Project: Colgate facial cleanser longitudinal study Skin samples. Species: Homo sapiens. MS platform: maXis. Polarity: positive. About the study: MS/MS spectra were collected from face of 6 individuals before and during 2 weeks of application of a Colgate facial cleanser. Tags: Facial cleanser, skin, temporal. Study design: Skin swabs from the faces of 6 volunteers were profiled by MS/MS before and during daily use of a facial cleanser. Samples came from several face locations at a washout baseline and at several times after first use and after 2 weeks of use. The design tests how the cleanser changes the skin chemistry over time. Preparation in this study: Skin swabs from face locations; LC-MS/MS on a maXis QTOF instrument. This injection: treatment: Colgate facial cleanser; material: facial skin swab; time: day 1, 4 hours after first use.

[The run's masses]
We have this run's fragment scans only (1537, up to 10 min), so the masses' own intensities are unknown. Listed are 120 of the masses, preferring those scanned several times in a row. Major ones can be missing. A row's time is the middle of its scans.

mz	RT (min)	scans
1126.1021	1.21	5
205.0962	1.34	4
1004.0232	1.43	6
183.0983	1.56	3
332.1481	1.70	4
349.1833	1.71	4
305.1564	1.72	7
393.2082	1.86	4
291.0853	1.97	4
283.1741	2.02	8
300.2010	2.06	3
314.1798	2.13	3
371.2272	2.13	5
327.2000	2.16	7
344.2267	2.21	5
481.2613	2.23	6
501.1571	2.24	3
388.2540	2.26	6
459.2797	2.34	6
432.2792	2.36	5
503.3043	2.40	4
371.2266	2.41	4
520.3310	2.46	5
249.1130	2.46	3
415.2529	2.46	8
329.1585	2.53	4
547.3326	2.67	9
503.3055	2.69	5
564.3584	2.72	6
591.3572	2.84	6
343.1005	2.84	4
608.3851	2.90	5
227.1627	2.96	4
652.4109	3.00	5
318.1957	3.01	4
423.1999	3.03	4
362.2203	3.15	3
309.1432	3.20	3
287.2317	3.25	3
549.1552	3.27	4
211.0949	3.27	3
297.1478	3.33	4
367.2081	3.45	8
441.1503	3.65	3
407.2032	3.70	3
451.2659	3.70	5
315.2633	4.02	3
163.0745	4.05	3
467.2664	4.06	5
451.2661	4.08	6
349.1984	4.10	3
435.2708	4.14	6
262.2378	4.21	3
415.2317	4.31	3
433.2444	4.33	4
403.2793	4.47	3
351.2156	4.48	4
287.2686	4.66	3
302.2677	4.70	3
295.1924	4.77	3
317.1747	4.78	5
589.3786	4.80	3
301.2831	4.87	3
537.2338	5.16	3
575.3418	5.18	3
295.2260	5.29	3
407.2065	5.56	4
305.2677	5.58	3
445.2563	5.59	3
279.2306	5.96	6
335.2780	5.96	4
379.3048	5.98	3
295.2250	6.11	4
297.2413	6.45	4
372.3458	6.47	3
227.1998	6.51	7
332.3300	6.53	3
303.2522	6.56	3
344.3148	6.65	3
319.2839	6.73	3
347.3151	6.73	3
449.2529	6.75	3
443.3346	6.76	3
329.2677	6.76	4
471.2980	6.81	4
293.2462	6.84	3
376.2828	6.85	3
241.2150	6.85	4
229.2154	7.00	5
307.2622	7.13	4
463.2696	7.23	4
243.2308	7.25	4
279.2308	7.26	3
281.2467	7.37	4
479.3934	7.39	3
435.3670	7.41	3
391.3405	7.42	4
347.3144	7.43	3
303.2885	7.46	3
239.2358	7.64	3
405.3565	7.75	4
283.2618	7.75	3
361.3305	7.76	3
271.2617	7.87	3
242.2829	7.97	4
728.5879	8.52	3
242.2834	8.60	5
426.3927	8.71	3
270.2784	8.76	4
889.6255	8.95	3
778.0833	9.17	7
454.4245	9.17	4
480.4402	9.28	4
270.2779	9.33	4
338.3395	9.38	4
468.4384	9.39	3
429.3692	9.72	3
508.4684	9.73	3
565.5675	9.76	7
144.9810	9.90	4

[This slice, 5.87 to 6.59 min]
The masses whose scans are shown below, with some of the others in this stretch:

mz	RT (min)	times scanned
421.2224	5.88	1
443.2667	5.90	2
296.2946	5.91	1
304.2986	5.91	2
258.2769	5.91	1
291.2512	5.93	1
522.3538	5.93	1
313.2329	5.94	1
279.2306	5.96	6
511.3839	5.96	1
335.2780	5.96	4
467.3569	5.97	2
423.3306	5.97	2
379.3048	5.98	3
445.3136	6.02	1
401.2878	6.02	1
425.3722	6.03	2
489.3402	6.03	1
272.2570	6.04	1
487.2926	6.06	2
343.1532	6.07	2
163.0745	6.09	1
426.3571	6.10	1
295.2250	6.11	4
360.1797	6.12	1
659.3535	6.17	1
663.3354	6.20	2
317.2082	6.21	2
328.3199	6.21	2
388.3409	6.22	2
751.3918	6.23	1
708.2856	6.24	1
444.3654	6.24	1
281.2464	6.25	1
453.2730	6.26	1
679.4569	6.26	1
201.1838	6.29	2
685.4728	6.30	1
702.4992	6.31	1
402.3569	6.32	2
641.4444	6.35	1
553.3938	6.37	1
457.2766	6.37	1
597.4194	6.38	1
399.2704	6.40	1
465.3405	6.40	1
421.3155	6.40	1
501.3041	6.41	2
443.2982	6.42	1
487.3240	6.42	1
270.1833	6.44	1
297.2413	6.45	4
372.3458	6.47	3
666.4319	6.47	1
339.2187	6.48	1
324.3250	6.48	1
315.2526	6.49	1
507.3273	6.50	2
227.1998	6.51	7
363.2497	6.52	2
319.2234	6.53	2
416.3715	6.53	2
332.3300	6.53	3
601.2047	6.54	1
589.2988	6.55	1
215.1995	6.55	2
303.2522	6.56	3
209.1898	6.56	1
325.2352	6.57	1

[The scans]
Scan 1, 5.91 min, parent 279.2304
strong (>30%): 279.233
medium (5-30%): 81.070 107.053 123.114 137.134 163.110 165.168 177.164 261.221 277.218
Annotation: Ion formula C18H31O2+; adduct and structure open.

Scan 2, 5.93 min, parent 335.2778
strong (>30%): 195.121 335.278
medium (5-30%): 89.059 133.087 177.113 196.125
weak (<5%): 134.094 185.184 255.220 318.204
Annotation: C18H39O5+; most likely C18H38O5 as [M+H]+. No structure assigned. This scan alone may not settle the call.
Peaks: 195.121: C8H19O5+; 335.278: precursor
Possible structures for C18H38O5 [M+H]+ (probability): 2-[2-[2-(2-decoxyethoxy)ethoxy]ethoxy]ethanol, CCCCCCCCCCOCCOCCOCCOCCO, p=0.31; 2-[2-[2-[2-(3-methylnonoxy)ethoxy]ethoxy]ethoxy]ethanol, CCCCCCC(C)CCOCCOCCOCCOCCO, p=0.03; 2-[2-[2-[2-(2-methylnonoxy)ethoxy]ethoxy]ethoxy]ethanol, CCCCCCCC(C)COCCOCCOCCOCCO, p=0.03; 2-[2-[2-[2-(6-methylnonoxy)ethoxy]ethoxy]ethoxy]ethanol, CCCC(C)CCCCCOCCOCCOCCOCCO, p=0.03; other, p=0.60

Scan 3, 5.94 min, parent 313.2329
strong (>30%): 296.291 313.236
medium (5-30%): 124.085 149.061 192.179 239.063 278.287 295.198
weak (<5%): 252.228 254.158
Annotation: Ion formula probably C16H34NaO4+. This ion alone may not settle the call.

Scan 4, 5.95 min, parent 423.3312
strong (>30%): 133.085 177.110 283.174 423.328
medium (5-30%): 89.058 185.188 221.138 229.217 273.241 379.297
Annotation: C22H47O7+; most likely C22H46O7 as [M+H]+. No structure assigned. This scan alone may not settle the call.
Peaks: 133.085: C6H13O3+; 221.138: C10H21O5+; 229.217: C14H29O2+; 273.241: C16H33O3+; 283.174: C12H27O7+; 423.328: precursor
Possible structures for C22H46O7 [M+H]+ (probability): CCCCCCCCCCOCCOCCOCCOCCOCCOCCO, p=0.27; OCCCCCCCCCCCCOCCOCCOCCOCCOCCO, p=0.06; CCCCCC(CCCC)OCCOCCOCCOCCOCCOCCO, p=0.03; other, p=0.64

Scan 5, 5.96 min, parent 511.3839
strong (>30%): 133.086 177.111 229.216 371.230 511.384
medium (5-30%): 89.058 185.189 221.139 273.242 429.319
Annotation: C26H55O9+; most likely C26H54O9 as [M+H]+. No structure assigned. Likely class: Organooxygen compounds.
Peaks: 133.086: C6H13O3+; 177.111: C8H17O4+; 185.189: C12H25O+; 221.139: C10H21O5+; 229.216: C14H29O2+; 273.242: C16H33O3+; 371.230: C16H35O9+; 429.319: C24H45O6+; 511.384: precursor
Possible structures for C26H54O9 [M+H]+ (probability): CCCCCCCCCCOCCOCCOCCOCCOCCOCCOCCOCCO, p=0.27; other, p=0.73

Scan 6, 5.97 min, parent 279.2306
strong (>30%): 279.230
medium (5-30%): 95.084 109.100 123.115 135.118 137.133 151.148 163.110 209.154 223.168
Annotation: C18H31O2+; most likely C18H30O2 as [M+H]+. No structure assigned.

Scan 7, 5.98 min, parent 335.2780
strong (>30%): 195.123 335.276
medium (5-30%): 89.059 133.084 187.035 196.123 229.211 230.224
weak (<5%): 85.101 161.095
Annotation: C18H39O5+; most likely C18H38O5 as [M+H]+. No structure assigned. This scan alone may not settle the call.
Peaks: 85.101: C6H13+; 195.123: C8H19O5+; 335.276: precursor
Possible structures for C18H38O5 [M+H]+ (probability): 2-[2-[2-(2-decoxyethoxy)ethoxy]ethoxy]ethanol, CCCCCCCCCCOCCOCCOCCOCCO, p=0.31; 2-[2-[2-[2-(2-methylnonoxy)ethoxy]ethoxy]ethoxy]ethanol, CCCCCCCC(C)COCCOCCOCCOCCO, p=0.03; other, p=0.66

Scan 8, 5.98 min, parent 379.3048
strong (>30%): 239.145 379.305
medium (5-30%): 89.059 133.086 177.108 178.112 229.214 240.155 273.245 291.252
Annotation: Ion formula probably C20H43O6+.

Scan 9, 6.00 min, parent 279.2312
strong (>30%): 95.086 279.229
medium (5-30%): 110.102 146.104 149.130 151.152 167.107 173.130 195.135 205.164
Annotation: By mass alone: 95.086 C7H11+.

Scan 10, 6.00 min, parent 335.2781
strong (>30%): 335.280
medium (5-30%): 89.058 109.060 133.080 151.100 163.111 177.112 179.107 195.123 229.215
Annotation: C18H39O5+; most likely C18H38O5 as [M+H]+. No structure assigned.

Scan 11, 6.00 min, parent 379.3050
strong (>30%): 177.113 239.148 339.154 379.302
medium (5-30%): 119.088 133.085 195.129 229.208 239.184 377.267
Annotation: Ion formula C20H43O6+; adduct and structure open. This scan alone may not settle the call.

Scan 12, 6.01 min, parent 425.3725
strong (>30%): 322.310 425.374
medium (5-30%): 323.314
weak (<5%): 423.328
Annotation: [M+H]+ of C25H48N2O3; a weak lead is CCCCCCCCC=CCCCCCCCC(=O)NCCC[N+](C)(C)CC(=O)[O-] or something close to it.
Peaks: 322.310: C21H40NO+; 425.374: precursor

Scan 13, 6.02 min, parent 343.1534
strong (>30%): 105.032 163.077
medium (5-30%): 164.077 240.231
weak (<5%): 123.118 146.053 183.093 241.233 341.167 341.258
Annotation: Ion formula C20H23O5+; adduct and structure open. This scan alone may not settle the call.

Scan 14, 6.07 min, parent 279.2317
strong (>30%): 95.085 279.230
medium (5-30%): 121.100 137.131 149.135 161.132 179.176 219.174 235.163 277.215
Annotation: C18H31O2+; most likely C18H30O2 as [M+H]+. No structure assigned.

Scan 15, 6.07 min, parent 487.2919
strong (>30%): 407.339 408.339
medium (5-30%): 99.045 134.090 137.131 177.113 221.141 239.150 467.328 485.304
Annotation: Ion formula probably C22H47O9S+.
Peaks: 99.045: C5H7O2+; 177.113: C8H17O4+; 239.150: C10H23O6+; 407.339: C22H47O6+ (loss of SO3)
Possible structures for C22H46O9S [M+H]+ (probability): C12-alkyl-5-ethoxy-sulfate, CCCCCCCCCCCCOCCOCCOCCOCCOCCOS(=O)(=O)O, p=0.20; other, p=0.80

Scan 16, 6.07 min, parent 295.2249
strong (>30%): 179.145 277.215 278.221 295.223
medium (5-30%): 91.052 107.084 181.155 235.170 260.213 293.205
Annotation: Losses from the precursor: H2O to 277.215.

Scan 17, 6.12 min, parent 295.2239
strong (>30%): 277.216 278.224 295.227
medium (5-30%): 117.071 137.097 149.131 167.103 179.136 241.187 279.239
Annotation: C18H31O3+; most likely C18H30O3 as [M+H]+. No structure assigned. This scan alone may not settle the call.
Peaks: 137.097: C9H13O+; 149.131: C11H17+; 277.216: C18H29O2+ (loss of H2O); 295.227: precursor

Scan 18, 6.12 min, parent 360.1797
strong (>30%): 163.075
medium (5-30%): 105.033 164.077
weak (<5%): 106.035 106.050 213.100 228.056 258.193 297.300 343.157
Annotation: Tentatively Di(propylene glycol) dibenzoate, CC(COCC(C)OC(=O)c1ccccc1)OC(=O)c1ccccc1 (C20H22O5, [M+NH4]+). Likely class: Benzene and substituted derivatives.
Peaks: 105.033: C7H5O+; 163.075: C10H11O2+
Possible structures for C20H22O5 [M+NH4]+ (probability): Di(propylene glycol) dibenzoate, CC(COCC(C)OC(=O)c1ccccc1)OC(=O)c1ccccc1, p=0.62; 2-(2-benzoyloxypropoxy)propyl benzoate, CC(COC(=O)c1ccccc1)OCC(C)OC(=O)c1ccccc1, p=0.14; 2-(1-benzoyloxypropan-2-yloxy)propyl benzoate, CC(COC(=O)c1ccccc1)OC(C)COC(=O)c1ccccc1, p=0.06; 3-(3-benzoyloxypropoxy)propyl benzoate, O=C(OCCCOCCCOC(=O)c1ccccc1)c1ccccc1, p=0.04; other, p=0.14

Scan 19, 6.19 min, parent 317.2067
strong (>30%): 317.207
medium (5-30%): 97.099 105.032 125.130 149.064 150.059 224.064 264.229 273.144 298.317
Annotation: Ion formula probably C18H30NaO3+. This scan alone may not settle the call.

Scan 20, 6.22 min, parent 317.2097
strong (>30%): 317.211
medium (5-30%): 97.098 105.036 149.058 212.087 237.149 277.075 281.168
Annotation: Ion formula probably C18H30NaO3+. This scan alone may not settle the call.

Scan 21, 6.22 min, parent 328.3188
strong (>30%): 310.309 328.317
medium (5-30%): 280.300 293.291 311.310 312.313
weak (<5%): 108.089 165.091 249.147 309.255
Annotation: Ion formula probably C20H42NO2+.
Peaks: 280.300: C19H38N+ (loss of CH4O2); 310.309: C20H40NO+ (loss of H2O); 328.317: precursor
Possible structures for C20H41NO2 [M+H]+ (probability): N,N-Dimethylsphingosine, CCCCCCCCCCCCCC=CC(O)C(CO)N(C)C, p=0.10; 6-(tetradecylamino)hexanoic acid, CCCCCCCCCCCCCCNCCCCCC(=O)O, p=0.04; other, p=0.86

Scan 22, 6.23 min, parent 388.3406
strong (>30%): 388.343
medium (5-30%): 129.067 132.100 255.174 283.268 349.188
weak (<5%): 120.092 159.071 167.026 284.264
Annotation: Ion formula C22H46NO4+; adduct and structure open. This scan alone may not settle the call.

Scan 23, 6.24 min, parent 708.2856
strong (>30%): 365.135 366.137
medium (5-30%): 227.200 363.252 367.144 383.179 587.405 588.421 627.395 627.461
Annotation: Ranked ion formulas (unconfirmed): C34H46NO15+ 0.12.

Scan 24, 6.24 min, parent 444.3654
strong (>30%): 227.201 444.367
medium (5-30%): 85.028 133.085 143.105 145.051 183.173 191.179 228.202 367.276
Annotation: Ion formula probably C25H50NO5+. This scan alone may not settle the call.
Peaks: 85.028: C4H5O2+; 183.173: C12H23O+; 191.179: C14H23+; 227.201: C14H27O2+; 444.367: precursor

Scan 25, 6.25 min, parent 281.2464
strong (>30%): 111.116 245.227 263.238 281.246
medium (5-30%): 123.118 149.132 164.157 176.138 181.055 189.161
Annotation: C18H33O2+; most likely C18H32O2 as [M+H]+. No structure assigned.

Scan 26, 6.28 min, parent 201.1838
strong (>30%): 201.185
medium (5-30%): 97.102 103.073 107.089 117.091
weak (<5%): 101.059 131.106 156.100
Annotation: C12H25O2+; most likely C12H24O2 as [M+H]+. No structure assigned.

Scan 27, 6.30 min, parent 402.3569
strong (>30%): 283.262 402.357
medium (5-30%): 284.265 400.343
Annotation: [M]+ of C23H48NO4; probably 2-hexadecanoyloxyethyl-bis(2-hydroxyethyl)-methylazanium, CCCCCCCCCCCCCCCC(=O)OCC[N+](C)(CCO)CCO or a near isomer.
Peaks: 283.262: C18H35O2+; 402.357: precursor

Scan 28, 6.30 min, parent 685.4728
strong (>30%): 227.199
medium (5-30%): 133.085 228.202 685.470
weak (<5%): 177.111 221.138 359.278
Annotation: [M+H]+ of C34H68O13; probably CCCCCCCCCCCC(=O)OCCOCCOCCOCCOCCOCCOCCOCCOCCOCCOCCO or a near isomer. Likely class: Fatty Acyls.
Peaks: 133.085: C6H13O3+; 177.111: C8H17O4+; 227.199: C14H27O2+; 685.470: precursor

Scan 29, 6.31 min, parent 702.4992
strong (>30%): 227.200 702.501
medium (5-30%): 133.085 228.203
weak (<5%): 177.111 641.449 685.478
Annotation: Appears at about the same time as scan 28, and the two masses fit one molecule, C34H68O13, as [M+H]+ there and [M+NH4]+ here. [M+NH4]+ of C34H68O13; probably CCCCCCCCCCCC(=O)OCCOCCOCCOCCOCCOCCOCCOCCOCCOCCOCCO or a near isomer. Likely class: Fatty Acyls.
Peaks: 133.085: C6H13O3+; 227.200: C14H27O2+; 641.449: C32H65O12+ (loss of C2H7NO); 685.478: C34H69O13+ (loss of NH3); 702.501: precursor

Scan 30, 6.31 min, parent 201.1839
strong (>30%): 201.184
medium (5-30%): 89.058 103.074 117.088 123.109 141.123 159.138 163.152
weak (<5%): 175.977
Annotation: Ion formula probably C12H25O2+.

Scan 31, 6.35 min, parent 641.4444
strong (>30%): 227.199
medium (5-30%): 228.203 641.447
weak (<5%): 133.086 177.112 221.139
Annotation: [M+H]+ of C32H64O12; probably CCCCCCCCCCCC(=O)OCCOCCOCCOCCOCCOCCOCCOCCOCCOCCO or a near isomer. Likely class: Fatty Acyls.
Peaks: 227.199: C14H27O2+; 641.447: precursor

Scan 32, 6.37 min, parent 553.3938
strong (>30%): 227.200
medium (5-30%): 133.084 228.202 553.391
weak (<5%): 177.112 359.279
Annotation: Ion formula C28H57O10+; adduct and structure open.
Peaks: 133.084: C6H13O3+; 227.200: C14H27O2+; 553.391: precursor

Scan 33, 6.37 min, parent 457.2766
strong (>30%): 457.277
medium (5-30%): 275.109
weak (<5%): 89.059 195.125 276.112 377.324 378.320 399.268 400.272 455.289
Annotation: C22H42NaO8+; most likely C22H42O8 as [M+Na]+. No structure assigned. This scan alone may not settle the call.
Peaks: 89.059: C4H9O2+; 275.109: C10H20NaO7+; 399.268: C20H40NaO6+ (loss of C2H2O2); 457.277: precursor
Possible structures for C22H42O8 [M+Na]+ (probability): CCCCCCCCCCCC(=O)OCC(O)C1OCC(OCCO)C1OCCO, p=0.39; Bis[2-(2-butoxyethoxy)ethyl] hexandioate, CCCCOCCOCCOC(=O)CCCCC(=O)OCCOCCOCCCC, p=0.03; other, p=0.58

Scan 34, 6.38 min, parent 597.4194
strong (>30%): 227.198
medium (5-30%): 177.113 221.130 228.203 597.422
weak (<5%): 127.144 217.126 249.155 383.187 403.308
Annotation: C30H61O11+; most likely C30H60O11 as [M+H]+. No structure assigned. Much of the strong signal is not assigned to this ion.

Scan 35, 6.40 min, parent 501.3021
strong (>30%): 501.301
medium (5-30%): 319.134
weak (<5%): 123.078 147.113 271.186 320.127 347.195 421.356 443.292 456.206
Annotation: [M+Na]+ of C24H46O9; a weak lead is CCCCCCCCCCCC(=O)OCCOCCOCCOCCOCCOCC(=O)O or something close to it. This scan alone may not settle the call.
Peaks: 123.078: C6H12NaO+; 271.186: C13H28NaO4+; 319.134: C12H24NaO8+; 501.301: precursor

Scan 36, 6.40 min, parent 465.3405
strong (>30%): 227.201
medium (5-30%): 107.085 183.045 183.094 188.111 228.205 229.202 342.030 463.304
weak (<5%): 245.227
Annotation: C24H49O8+; most likely C24H48O8 as [M+H]+. No structure assigned. Likely class: Fatty Acyls.
Peaks: 107.085: C8H11+; 227.201: C14H27O2+; 245.227: C18H29+
Possible structures for C24H48O8 [M+H]+ (probability): CCCCCCCCCCCC(=O)OCCOCCOCCOCCOCCOCCO, p=0.38; CCCCCCCC(=O)OCCOCCOCCOCCOCCOCCOCCCC, p=0.04; other, p=0.58

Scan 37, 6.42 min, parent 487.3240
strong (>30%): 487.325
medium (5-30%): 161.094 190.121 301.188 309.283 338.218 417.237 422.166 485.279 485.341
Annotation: Appears at about the same time as scan 36, and the two masses fit one molecule, C24H48O8, as [M+H]+ there and [M+Na]+ here. The ion is then C24H48NaO8+.

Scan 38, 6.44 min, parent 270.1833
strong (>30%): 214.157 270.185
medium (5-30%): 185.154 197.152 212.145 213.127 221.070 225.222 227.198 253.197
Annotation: C18H24NO+; most likely C18H23NO as [M+H]+. No structure assigned. This scan alone may not settle the call.
Peaks: 213.127: C15H17O+ (loss of C3H7N); 214.157: C15H20N+ (loss of C3H4O); 270.185: precursor

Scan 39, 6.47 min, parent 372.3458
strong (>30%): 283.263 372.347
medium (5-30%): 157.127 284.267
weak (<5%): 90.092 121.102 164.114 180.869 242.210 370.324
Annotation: Ion formula probably C22H46NO3+. This scan alone may not settle the call.
Peaks: 90.092: C4H12NO+; 121.102: C9H13+; 242.210: C14H28NO2+; 283.263: C18H35O2+ (loss of C4H11NO); 372.347: precursor
Possible structures for C22H46NO3 [M]+ (probability): 2-hexadecanoyloxyethyl-(2-hydroxyethyl)-dimethylazanium, CCCCCCCCCCCCCCCC(=O)OCC[N+](C)(C)CCO, p=0.31; other, p=0.69

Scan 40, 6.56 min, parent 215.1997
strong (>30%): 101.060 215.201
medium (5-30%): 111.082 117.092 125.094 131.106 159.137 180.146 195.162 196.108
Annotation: C13H27O2+; most likely C13H26O2 as [M+H]+. No structure assigned.
Peaks: 101.060: C5H9O2+; 117.092: C6H13O2+ (loss of C7H14); 131.106: C7H15O2+ (loss of C6H12); 159.137: C9H19O2+ (loss of C4H8); 215.201: precursor
Possible structures for C13H26O2 [M+H]+ (probability): hexyl heptanoate, CCCCCCOC(=O)CCCCCC, p=0.32; butyl nonanoate, CCCCCCCCC(=O)OCCCC, p=0.05; 2-methylhexyl hexanoate, CCCCCC(=O)OCC(C)CCCC, p=0.03; other, p=0.60

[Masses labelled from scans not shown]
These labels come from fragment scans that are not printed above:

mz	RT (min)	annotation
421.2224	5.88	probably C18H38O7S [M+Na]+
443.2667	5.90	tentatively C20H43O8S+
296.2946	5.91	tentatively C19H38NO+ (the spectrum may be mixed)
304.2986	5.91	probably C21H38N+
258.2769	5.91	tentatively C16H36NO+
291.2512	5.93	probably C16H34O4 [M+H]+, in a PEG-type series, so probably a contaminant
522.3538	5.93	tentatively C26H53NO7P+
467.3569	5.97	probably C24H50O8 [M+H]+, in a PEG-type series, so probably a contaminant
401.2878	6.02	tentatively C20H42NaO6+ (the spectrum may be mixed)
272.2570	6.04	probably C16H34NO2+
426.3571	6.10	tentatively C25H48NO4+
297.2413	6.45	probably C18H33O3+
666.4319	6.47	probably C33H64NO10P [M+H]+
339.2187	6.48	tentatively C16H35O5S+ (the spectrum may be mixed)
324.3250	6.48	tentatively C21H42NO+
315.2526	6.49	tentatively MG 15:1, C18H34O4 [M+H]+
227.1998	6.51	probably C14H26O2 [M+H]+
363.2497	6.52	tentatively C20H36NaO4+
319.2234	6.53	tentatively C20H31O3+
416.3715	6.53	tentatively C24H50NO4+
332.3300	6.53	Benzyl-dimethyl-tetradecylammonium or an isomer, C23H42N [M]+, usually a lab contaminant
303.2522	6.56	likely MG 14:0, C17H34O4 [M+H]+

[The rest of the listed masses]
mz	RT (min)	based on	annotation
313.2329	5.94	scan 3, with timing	probably [M+Na]+ of the molecule that gives 291.2512 (C16H34O4), in a PEG-type series, so probably a contaminant
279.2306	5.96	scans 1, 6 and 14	probably C18H30O2 [M+H]+
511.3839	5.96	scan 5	probably C26H54O9 [M+H]+, in a PEG-type series, so probably a contaminant
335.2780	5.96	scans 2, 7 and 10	probably C18H38O5 [M+H]+, in a PEG-type series, so probably a contaminant
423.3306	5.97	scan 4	probably C22H46O7 [M+H]+, in a PEG-type series, so probably a contaminant
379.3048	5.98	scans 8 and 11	tentatively C20H43O6+, in a PEG-type series, so probably a contaminant
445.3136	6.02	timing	probably [M+Na]+ of the molecule that gives 423.3306 (C22H46O7), in a PEG-type series, so probably a contaminant
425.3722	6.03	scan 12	tentatively CCCCCCCCC=CCCCCCCCC(=O)NCCC[N+](C)(C)CC(=O)[O-] or an isomer, C25H48N2O3 [M+H]+, usually a lab contaminant
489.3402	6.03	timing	probably [M+Na]+ of the molecule that gives 467.3569 (C24H50O8), in a PEG-type series, so probably a contaminant
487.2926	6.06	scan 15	tentatively C22H47O9S+
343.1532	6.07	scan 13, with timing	probably [M+H]+ of the molecule that gives 360.1797 (tentatively Di(propylene glycol) dibenzoate), usually a lab contaminant
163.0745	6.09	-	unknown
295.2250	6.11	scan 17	probably C18H30O3 [M+H]+
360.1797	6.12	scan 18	tentatively Di(propylene glycol) dibenzoate, C20H22O5 [M+NH4]+, usually a lab contaminant
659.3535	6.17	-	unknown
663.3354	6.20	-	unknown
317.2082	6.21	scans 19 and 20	tentatively C18H30NaO3+
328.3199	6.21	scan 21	tentatively C20H42NO2+
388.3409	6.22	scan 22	probably C22H46NO4+
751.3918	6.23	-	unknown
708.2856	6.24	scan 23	unknown
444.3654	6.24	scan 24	tentatively C25H50NO5+
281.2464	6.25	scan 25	probably C18H32O2 [M+H]+
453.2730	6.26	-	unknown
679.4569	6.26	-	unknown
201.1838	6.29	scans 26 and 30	probably C12H24O2 [M+H]+
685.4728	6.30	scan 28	likely CCCCCCCCCCCC(=O)OCCOCCOCCOCCOCCOCCOCCOCCOCCOCCOCCO or an isomer, C34H68O13 [M+H]+, usually a lab contaminant
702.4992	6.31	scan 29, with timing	probably [M+NH4]+ of the molecule that gives 685.4728 (C34H68O13), usually a lab contaminant
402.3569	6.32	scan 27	likely 2-hexadecanoyloxyethyl-bis(2-hydroxyethyl)-methylazanium or an isomer, C23H48NO4 [M]+, usually a lab contaminant
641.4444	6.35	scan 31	likely CCCCCCCCCCCC(=O)OCCOCCOCCOCCOCCOCCOCCOCCOCCOCCO or an isomer, C32H64O12 [M+H]+, usually a lab contaminant
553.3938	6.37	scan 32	C28H57O10+
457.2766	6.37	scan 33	probably C22H42O8 [M+Na]+
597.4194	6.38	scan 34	probably C30H60O11 [M+H]+ (the spectrum may be mixed)
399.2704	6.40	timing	probably [M+H-2H2O]+ of the molecule that gives 457.2766 (C22H42O8)
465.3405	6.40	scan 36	probably C24H48O8 [M+H]+
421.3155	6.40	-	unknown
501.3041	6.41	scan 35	tentatively CCCCCCCCCCCC(=O)OCCOCCOCCOCCOCCOCC(=O)O or an isomer, C24H46O9 [M+Na]+, usually a lab contaminant
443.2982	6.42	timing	probably [M+H-2H2O]+ of the molecule that gives 501.3041 (tentatively CCCCCCCCCCCC(=O)OCCOCCOCCOCCOCCOCC(=O)O or an isomer), usually a lab contaminant
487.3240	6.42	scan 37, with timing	probably [M+Na]+ of the molecule that gives 465.3405 (C24H48O8)
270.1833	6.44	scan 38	probably C18H23NO [M+H]+
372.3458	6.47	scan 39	tentatively C22H46NO3+
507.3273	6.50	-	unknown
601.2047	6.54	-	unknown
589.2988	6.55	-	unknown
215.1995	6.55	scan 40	probably C13H26O2 [M+H]+
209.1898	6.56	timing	probably [M+H-H2O]+ of the molecule that gives 227.1998 (C14H26O2)
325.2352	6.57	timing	probably [M+Na]+ of the molecule that gives 303.2522 (likely MG 14:0)

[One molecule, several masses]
- At 5.93 min, 2 masses probably come from one molecule, C16H34O4, in a PEG-type series, so probably a contaminant: 291.2512 [M+H]+ and 313.2329 [M+Na]+.
- At 5.97 min, 2 masses probably come from one molecule, C24H50O8, in a PEG-type series, so probably a contaminant: 467.3569 [M+H]+ and 489.3402 [M+Na]+.
- At 5.97 min, 2 masses probably come from one molecule, C22H46O7, in a PEG-type series, so probably a contaminant: 423.3306 [M+H]+ and 445.3136 [M+Na]+.
- At 6.12 min, 2 masses probably come from one molecule, tentatively Di(propylene glycol) dibenzoate (C20H22O5), usually a lab contaminant: 360.1797 [M+NH4]+ and 343.1532 [M+H]+.
- At 6.30 min, 2 masses probably come from one molecule, likely CCCCCCCCCCCC(=O)OCCOCCOCCOCCOCCOCCOCCOCCOCCOCCOCCO or an isomer (C34H68O13), usually a lab contaminant: 685.4728 [M+H]+ and 702.4992 [M+NH4]+.
- At 6.37 min, 2 masses probably come from one molecule, C22H42O8: 457.2766 [M+Na]+ and 399.2704 [M+H-2H2O]+.
- At 6.40 min, 2 masses probably come from one molecule, C24H48O8: 465.3405 [M+H]+ and 487.3240 [M+Na]+.
- At 6.41 min, 2 masses probably come from one molecule, tentatively CCCCCCCCCCCC(=O)OCCOCCOCCOCCOCCOCC(=O)O or an isomer (C24H46O9), usually a lab contaminant: 501.3041 [M+Na]+ and 443.2982 [M+H-2H2O]+.
- At 6.51 min, 2 masses probably come from one molecule, C14H26O2: 227.1998 [M+H]+ and 209.1898 [M+H-H2O]+.
- At 6.56 min, 2 masses probably come from one molecule, likely MG 14:0 (C17H34O4): 303.2522 [M+H]+ and 325.2352 [M+Na]+.